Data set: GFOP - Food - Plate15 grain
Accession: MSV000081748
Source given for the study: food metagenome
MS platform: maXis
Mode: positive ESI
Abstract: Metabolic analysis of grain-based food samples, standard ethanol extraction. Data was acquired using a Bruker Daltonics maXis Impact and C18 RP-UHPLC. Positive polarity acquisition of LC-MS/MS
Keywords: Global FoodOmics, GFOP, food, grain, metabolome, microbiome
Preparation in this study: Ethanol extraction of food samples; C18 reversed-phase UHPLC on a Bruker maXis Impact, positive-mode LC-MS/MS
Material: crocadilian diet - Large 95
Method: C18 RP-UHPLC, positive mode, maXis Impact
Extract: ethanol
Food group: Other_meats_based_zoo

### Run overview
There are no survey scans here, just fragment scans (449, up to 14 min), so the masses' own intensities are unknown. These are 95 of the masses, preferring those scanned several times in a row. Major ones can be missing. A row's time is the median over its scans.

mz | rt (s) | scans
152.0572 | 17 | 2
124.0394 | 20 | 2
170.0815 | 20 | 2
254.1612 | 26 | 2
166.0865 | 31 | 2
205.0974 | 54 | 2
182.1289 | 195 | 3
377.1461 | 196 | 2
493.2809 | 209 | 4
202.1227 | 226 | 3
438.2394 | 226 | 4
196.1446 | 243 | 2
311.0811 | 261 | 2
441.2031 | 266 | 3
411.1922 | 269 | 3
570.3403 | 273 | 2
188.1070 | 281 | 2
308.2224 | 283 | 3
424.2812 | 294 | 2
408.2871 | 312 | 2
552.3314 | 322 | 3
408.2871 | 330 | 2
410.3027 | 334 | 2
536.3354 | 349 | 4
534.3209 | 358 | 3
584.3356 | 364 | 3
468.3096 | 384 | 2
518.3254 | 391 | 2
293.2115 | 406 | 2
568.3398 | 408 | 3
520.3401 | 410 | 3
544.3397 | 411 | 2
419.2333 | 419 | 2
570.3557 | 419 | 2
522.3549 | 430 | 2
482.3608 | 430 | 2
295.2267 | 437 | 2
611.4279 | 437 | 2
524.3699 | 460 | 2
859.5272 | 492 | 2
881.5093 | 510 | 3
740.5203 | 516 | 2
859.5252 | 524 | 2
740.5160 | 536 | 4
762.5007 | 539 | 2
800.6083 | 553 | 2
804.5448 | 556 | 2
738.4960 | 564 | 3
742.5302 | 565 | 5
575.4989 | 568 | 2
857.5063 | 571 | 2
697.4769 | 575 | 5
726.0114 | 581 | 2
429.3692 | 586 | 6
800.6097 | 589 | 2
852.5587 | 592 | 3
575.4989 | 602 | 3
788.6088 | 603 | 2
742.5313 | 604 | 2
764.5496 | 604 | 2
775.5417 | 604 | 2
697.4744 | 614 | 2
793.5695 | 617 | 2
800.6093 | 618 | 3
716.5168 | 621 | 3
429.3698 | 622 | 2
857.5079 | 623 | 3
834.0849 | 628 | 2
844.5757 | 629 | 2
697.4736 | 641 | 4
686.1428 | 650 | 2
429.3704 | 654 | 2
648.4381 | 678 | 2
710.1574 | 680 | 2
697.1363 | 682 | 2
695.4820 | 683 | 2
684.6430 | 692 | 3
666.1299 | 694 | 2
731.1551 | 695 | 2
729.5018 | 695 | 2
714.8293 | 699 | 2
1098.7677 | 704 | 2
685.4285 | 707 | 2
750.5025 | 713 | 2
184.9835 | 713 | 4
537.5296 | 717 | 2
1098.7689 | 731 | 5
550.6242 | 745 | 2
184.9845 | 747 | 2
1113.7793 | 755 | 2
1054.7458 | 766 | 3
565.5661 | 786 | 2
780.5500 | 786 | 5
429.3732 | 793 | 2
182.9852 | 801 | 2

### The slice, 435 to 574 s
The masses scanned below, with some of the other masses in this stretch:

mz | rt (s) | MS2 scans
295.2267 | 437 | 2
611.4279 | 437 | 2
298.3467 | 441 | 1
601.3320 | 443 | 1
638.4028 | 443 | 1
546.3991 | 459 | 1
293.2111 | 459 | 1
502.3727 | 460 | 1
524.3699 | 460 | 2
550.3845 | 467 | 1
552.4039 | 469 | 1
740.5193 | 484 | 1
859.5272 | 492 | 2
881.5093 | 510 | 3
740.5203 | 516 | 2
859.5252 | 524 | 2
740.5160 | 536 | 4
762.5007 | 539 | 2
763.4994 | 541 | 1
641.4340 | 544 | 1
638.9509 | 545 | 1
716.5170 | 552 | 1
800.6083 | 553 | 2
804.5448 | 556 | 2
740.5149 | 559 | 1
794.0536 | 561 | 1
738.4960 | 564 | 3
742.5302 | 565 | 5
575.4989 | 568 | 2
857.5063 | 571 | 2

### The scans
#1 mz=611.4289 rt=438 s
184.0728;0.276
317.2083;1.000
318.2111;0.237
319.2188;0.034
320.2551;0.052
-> Tentative composition C36H60NaO6+. Confidence 0.55.
Peak formulas, by exact mass: 317.2083 = C18H30NaO3+

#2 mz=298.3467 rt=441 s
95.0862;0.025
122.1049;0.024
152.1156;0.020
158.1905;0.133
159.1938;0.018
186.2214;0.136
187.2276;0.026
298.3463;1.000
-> Composition C20H44N+; not identified further. Confidence 1.00. Class: Organonitrogen compounds.
Peak formulas, by exact mass: 298.3463 = C20H44N+ precursor | 186.2214 = C12H28N+ (C8H16 lost) | 158.1905 = C10H24N+ (C10H20 lost)

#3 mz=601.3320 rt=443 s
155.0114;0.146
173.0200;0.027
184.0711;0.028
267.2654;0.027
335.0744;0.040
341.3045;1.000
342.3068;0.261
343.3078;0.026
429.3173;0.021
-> Likely the lipid LPI 18:0 (C27H53O12P, [M+H]+). Confidence 0.78.
Peak formulas, by exact mass: 341.3045 = C21H41O3+ | 335.0744 = C9H20O11P+ | 155.0114 = C3H8O5P+

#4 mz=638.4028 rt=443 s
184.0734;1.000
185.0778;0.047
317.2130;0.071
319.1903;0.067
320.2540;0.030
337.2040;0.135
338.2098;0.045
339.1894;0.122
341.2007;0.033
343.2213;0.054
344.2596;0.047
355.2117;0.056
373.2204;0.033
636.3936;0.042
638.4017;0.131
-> Tentatively the lipid PC 23:1;O2 (C31H60NO10P, [M+H]+). Confidence 0.78.
Peak formulas, by exact mass: 638.4017 = C31H61NO10P+ precursor | 355.2117 = C19H31O6+ | 344.2596 = C22H34NO2+ | 337.2040 = C22H27NO2+• | 319.1903 = C19H27O4+ | 317.2130 = C20H29O3+ | 184.0734 = C5H15NO4P+

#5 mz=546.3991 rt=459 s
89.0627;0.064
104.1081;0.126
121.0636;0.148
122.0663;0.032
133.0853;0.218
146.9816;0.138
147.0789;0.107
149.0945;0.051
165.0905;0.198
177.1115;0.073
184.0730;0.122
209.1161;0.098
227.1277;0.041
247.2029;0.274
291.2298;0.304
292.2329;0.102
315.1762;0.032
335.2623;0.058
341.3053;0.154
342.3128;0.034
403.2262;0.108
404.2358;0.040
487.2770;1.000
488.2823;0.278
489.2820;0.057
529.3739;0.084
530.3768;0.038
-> Composition C29H56NO8+; not identified further. A better scan would help confirm this. Some main peaks are unassigned, so the spectrum may be mixed.

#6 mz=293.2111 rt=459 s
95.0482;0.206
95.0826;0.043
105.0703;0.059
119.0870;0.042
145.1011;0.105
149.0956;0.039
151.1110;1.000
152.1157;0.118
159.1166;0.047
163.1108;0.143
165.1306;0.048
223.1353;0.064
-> Composition C18H29O3+; not identified further. A better scan would help confirm this. Confidence 0.98.
Peak formulas, by exact mass: 159.1166 = C12H15+ (C6H14O3 lost) | 151.1110 = C10H15O+ (C8H14O2 lost) | 145.1011 = C11H13+ (C7H16O3 lost) | 105.0703 = C8H9+ (C10H20O3 lost)

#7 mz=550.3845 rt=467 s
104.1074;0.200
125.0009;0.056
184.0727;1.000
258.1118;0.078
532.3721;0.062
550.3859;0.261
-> LPC 20:1, C28H56NO7P, [M+H]+; lysophosphatidylcholine by its class-specific fragments. The chain is known only by its carbons and double bonds.
Peak formulas, by exact mass: 550.3859 = C28H57NO7P+ precursor | 184.0727 = C5H15NO4P+ | 125.0009 = C2H6O4P+ | 104.1074 = C5H14NO+

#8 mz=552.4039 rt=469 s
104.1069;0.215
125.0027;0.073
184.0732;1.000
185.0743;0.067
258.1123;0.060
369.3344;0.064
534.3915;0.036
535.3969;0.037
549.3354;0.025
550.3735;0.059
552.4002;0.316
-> lysophosphatidylcholine; LPC 20:0; C28H58NO7P; [M+H]+. Branching and the place of the chain on the backbone are not determined.
Peak formulas, by exact mass: 552.4002 = C28H59NO7P+ precursor | 184.0732 = C5H15NO4P+ | 104.1069 = C5H14NO+

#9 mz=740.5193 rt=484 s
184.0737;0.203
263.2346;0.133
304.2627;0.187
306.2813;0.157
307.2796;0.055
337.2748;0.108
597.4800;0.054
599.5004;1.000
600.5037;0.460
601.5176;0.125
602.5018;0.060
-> Composition C41H75NO8P+; not identified further. Confidence 1.00. Class: Glycerophospholipids.
Peak formulas, by exact mass: 601.5176 = C39H69O4+ (C2H6NO4P lost) | 337.2748 = C21H37O3+ | 306.2813 = C20H36NO+ | 304.2627 = C20H34NO+ | 184.0737 = C5H15NO4P+

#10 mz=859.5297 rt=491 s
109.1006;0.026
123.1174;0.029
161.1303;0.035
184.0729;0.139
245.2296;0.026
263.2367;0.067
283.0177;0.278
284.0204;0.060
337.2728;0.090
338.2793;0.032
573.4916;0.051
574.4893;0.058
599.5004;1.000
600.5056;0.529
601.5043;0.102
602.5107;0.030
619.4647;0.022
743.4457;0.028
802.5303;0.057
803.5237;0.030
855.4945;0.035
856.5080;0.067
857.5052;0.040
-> Composition C45H80O13P+; not identified further.

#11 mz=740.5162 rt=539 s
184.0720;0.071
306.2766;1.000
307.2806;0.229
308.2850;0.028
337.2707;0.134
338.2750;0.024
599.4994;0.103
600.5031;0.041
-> Tentative composition C39H76NNaO8P+. This ion alone may not settle the call. Confidence 0.69.
Peak formulas, by exact mass: 599.4994 = C37H68NaO4+ (C2H8NO4P lost) | 337.2707 = C19H38NaO3+ | 306.2766 = C18H37NNaO+

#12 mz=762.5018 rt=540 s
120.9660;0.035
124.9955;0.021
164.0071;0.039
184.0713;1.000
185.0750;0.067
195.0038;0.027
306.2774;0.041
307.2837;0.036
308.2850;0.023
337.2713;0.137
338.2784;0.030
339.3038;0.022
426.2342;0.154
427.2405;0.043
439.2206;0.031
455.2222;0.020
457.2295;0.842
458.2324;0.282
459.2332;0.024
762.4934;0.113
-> Composition C41H74NNaO8P+; not identified further. Confidence 0.93. Class: Glycerophospholipids.
Peak formulas, by exact mass: 337.2713 = C19H38NaO3+ | 306.2774 = C18H37NNaO+

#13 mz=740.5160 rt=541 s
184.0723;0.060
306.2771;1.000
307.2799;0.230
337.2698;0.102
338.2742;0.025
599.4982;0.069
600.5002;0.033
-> Tentative composition C39H76NNaO8P+. This ion alone may not settle the call. Confidence 0.78.
Peak formulas, by exact mass: 337.2698 = C19H38NaO3+ | 306.2771 = C18H37NNaO+

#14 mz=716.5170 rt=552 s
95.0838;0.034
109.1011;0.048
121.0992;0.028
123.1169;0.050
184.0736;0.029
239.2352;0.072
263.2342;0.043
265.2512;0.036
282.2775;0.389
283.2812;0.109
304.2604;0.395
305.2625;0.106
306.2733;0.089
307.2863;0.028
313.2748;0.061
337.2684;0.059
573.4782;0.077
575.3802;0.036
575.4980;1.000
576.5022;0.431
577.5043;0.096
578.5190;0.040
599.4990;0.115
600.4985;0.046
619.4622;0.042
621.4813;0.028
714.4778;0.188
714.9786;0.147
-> Neutral losses: C2H8NO4P to 575.4980. By mass alone: 123.1169 C9H15+. Formula: undetermined. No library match.

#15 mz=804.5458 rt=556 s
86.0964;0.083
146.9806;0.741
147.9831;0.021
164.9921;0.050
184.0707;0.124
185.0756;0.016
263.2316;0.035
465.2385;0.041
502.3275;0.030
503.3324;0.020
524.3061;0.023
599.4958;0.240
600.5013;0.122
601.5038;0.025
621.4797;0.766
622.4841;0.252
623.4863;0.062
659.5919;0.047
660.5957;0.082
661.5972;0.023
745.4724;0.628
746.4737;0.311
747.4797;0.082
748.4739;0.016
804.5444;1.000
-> Neutral losses: C3H9N to 745.4724. By mass alone: 86.0964 C5H12N+. Formula: undetermined. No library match.

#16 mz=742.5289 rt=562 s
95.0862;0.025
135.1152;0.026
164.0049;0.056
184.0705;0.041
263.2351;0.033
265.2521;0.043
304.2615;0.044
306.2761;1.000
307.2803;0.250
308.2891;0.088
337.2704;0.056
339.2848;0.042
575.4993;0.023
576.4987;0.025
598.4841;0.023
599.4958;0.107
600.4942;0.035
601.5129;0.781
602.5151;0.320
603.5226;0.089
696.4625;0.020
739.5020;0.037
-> Tentative composition C41H75NO8P+. What was isolated is the M+2 isotope of that ion.

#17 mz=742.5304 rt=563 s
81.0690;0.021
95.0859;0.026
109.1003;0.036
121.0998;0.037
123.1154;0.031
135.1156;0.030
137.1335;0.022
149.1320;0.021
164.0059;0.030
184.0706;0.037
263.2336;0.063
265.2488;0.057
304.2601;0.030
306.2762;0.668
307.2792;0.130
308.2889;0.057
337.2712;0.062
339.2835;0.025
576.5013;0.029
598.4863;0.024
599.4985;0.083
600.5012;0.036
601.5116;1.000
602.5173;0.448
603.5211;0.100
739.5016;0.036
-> Likely the lipid PE 36:4 (C41H74NO8P, [M+H]+). What was isolated is the M+2 isotope of that ion. Confidence 0.79.

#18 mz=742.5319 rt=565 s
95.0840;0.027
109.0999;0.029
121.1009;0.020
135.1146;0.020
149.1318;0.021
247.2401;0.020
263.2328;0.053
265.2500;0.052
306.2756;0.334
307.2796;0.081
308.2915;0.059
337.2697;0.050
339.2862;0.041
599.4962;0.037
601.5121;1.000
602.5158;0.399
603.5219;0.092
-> Likely the lipid PE 36:4 (C41H74NO8P, [M+H]+). What was isolated is the M+2 isotope of that ion. Confidence 0.79.

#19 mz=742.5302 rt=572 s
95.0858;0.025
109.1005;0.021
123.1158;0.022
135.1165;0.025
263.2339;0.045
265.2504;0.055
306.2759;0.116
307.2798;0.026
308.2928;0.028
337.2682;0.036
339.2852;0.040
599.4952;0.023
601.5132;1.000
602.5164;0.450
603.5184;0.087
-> Tentatively the lipid PE 36:4 (C41H74NO8P, [M+H]+). What was isolated is the M+2 isotope of that ion. Confidence 0.52.

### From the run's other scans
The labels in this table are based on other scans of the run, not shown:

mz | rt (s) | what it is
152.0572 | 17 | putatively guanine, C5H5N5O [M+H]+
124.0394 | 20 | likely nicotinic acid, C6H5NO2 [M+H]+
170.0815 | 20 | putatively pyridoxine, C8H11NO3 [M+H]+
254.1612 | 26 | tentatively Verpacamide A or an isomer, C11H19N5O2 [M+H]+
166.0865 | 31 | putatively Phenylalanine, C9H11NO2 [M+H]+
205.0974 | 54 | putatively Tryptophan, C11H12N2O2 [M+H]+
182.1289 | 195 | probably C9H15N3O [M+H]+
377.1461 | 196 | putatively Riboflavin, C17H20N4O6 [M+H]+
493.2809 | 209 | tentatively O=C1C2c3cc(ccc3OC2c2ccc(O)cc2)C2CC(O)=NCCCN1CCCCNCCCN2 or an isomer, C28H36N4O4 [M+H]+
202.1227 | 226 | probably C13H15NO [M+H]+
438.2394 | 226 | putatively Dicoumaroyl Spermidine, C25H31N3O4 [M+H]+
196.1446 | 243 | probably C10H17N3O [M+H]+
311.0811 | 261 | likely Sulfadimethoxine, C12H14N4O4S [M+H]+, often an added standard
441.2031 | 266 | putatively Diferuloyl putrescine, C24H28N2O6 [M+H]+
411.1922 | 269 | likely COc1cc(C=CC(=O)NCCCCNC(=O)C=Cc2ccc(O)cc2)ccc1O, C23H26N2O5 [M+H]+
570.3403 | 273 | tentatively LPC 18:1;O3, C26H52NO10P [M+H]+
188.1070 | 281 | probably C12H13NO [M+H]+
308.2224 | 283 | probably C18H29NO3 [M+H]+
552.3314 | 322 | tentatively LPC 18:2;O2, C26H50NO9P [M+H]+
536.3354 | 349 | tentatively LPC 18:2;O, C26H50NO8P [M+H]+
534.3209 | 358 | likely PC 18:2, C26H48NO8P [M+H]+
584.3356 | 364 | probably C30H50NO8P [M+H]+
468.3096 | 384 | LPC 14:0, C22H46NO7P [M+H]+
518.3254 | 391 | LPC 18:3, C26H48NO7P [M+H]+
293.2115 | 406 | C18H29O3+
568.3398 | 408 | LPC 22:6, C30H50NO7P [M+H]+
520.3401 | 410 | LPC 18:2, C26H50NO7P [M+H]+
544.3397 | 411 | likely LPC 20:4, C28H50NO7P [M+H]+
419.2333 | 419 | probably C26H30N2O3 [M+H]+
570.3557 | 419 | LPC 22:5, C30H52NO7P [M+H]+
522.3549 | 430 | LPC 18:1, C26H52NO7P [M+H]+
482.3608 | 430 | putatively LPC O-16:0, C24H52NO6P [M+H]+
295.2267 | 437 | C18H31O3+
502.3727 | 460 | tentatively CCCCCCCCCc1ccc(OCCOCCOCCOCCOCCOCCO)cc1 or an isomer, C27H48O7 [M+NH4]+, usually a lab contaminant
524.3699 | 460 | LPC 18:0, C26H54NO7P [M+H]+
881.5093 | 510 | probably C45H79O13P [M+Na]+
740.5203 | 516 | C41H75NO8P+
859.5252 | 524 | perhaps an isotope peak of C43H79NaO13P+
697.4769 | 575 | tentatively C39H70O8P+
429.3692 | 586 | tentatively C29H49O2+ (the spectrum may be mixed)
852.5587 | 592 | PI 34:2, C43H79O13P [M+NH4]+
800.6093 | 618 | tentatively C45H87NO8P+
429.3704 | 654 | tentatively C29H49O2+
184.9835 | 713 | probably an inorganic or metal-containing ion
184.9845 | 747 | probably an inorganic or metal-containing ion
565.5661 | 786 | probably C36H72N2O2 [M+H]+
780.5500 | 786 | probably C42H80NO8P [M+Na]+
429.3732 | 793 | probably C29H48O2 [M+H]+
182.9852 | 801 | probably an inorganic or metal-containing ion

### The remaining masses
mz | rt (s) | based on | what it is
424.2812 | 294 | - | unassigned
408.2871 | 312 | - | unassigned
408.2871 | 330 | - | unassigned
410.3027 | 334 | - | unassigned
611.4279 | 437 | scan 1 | tentatively C36H60NaO6+
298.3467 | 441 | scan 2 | C20H44N+
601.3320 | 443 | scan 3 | likely LPI 18:0, C27H53O12P [M+H]+
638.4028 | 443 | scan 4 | tentatively PC 23:1;O2, C31H60NO10P [M+H]+
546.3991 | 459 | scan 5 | probably C29H56NO8+ (the spectrum may be mixed)
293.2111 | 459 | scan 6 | probably C18H29O3+
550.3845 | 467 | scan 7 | LPC 20:1, C28H56NO7P [M+H]+
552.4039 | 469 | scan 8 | LPC 20:0, C28H58NO7P [M+H]+
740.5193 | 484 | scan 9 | C41H75NO8P+
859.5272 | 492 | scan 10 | probably C45H80O13P+
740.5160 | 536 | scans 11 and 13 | tentatively C39H76NNaO8P+
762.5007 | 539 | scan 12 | C41H74NNaO8P+
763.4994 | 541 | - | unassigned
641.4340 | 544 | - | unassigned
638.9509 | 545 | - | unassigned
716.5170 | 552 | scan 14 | unassigned
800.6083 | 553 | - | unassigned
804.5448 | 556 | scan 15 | unassigned
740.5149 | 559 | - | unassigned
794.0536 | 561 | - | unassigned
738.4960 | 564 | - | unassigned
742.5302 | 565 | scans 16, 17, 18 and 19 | perhaps an isotope peak of C41H75NO8P+
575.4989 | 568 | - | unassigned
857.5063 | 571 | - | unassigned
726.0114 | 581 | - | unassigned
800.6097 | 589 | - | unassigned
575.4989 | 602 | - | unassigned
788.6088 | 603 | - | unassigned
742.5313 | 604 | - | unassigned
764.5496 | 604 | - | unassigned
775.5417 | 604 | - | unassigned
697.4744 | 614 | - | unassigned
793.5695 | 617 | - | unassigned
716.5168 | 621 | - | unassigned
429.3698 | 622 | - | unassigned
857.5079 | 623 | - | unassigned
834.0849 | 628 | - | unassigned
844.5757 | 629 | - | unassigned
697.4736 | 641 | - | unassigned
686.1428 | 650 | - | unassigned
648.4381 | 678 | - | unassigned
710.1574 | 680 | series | probably a PEG-type polymer or detergent, in a series with steps of C2H4O
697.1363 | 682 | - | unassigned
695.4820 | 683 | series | probably a PEG-type polymer or detergent, in a series with steps of C2H4O
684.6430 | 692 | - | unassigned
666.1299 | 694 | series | probably a PEG-type polymer or detergent, in a series with steps of C2H4O
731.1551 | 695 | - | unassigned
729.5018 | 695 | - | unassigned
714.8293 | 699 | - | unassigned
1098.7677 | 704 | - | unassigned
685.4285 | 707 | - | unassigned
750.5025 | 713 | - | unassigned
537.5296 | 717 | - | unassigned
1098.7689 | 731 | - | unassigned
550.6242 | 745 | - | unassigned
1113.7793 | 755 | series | probably a PEG-type polymer or detergent, in a series with steps of C2H4O
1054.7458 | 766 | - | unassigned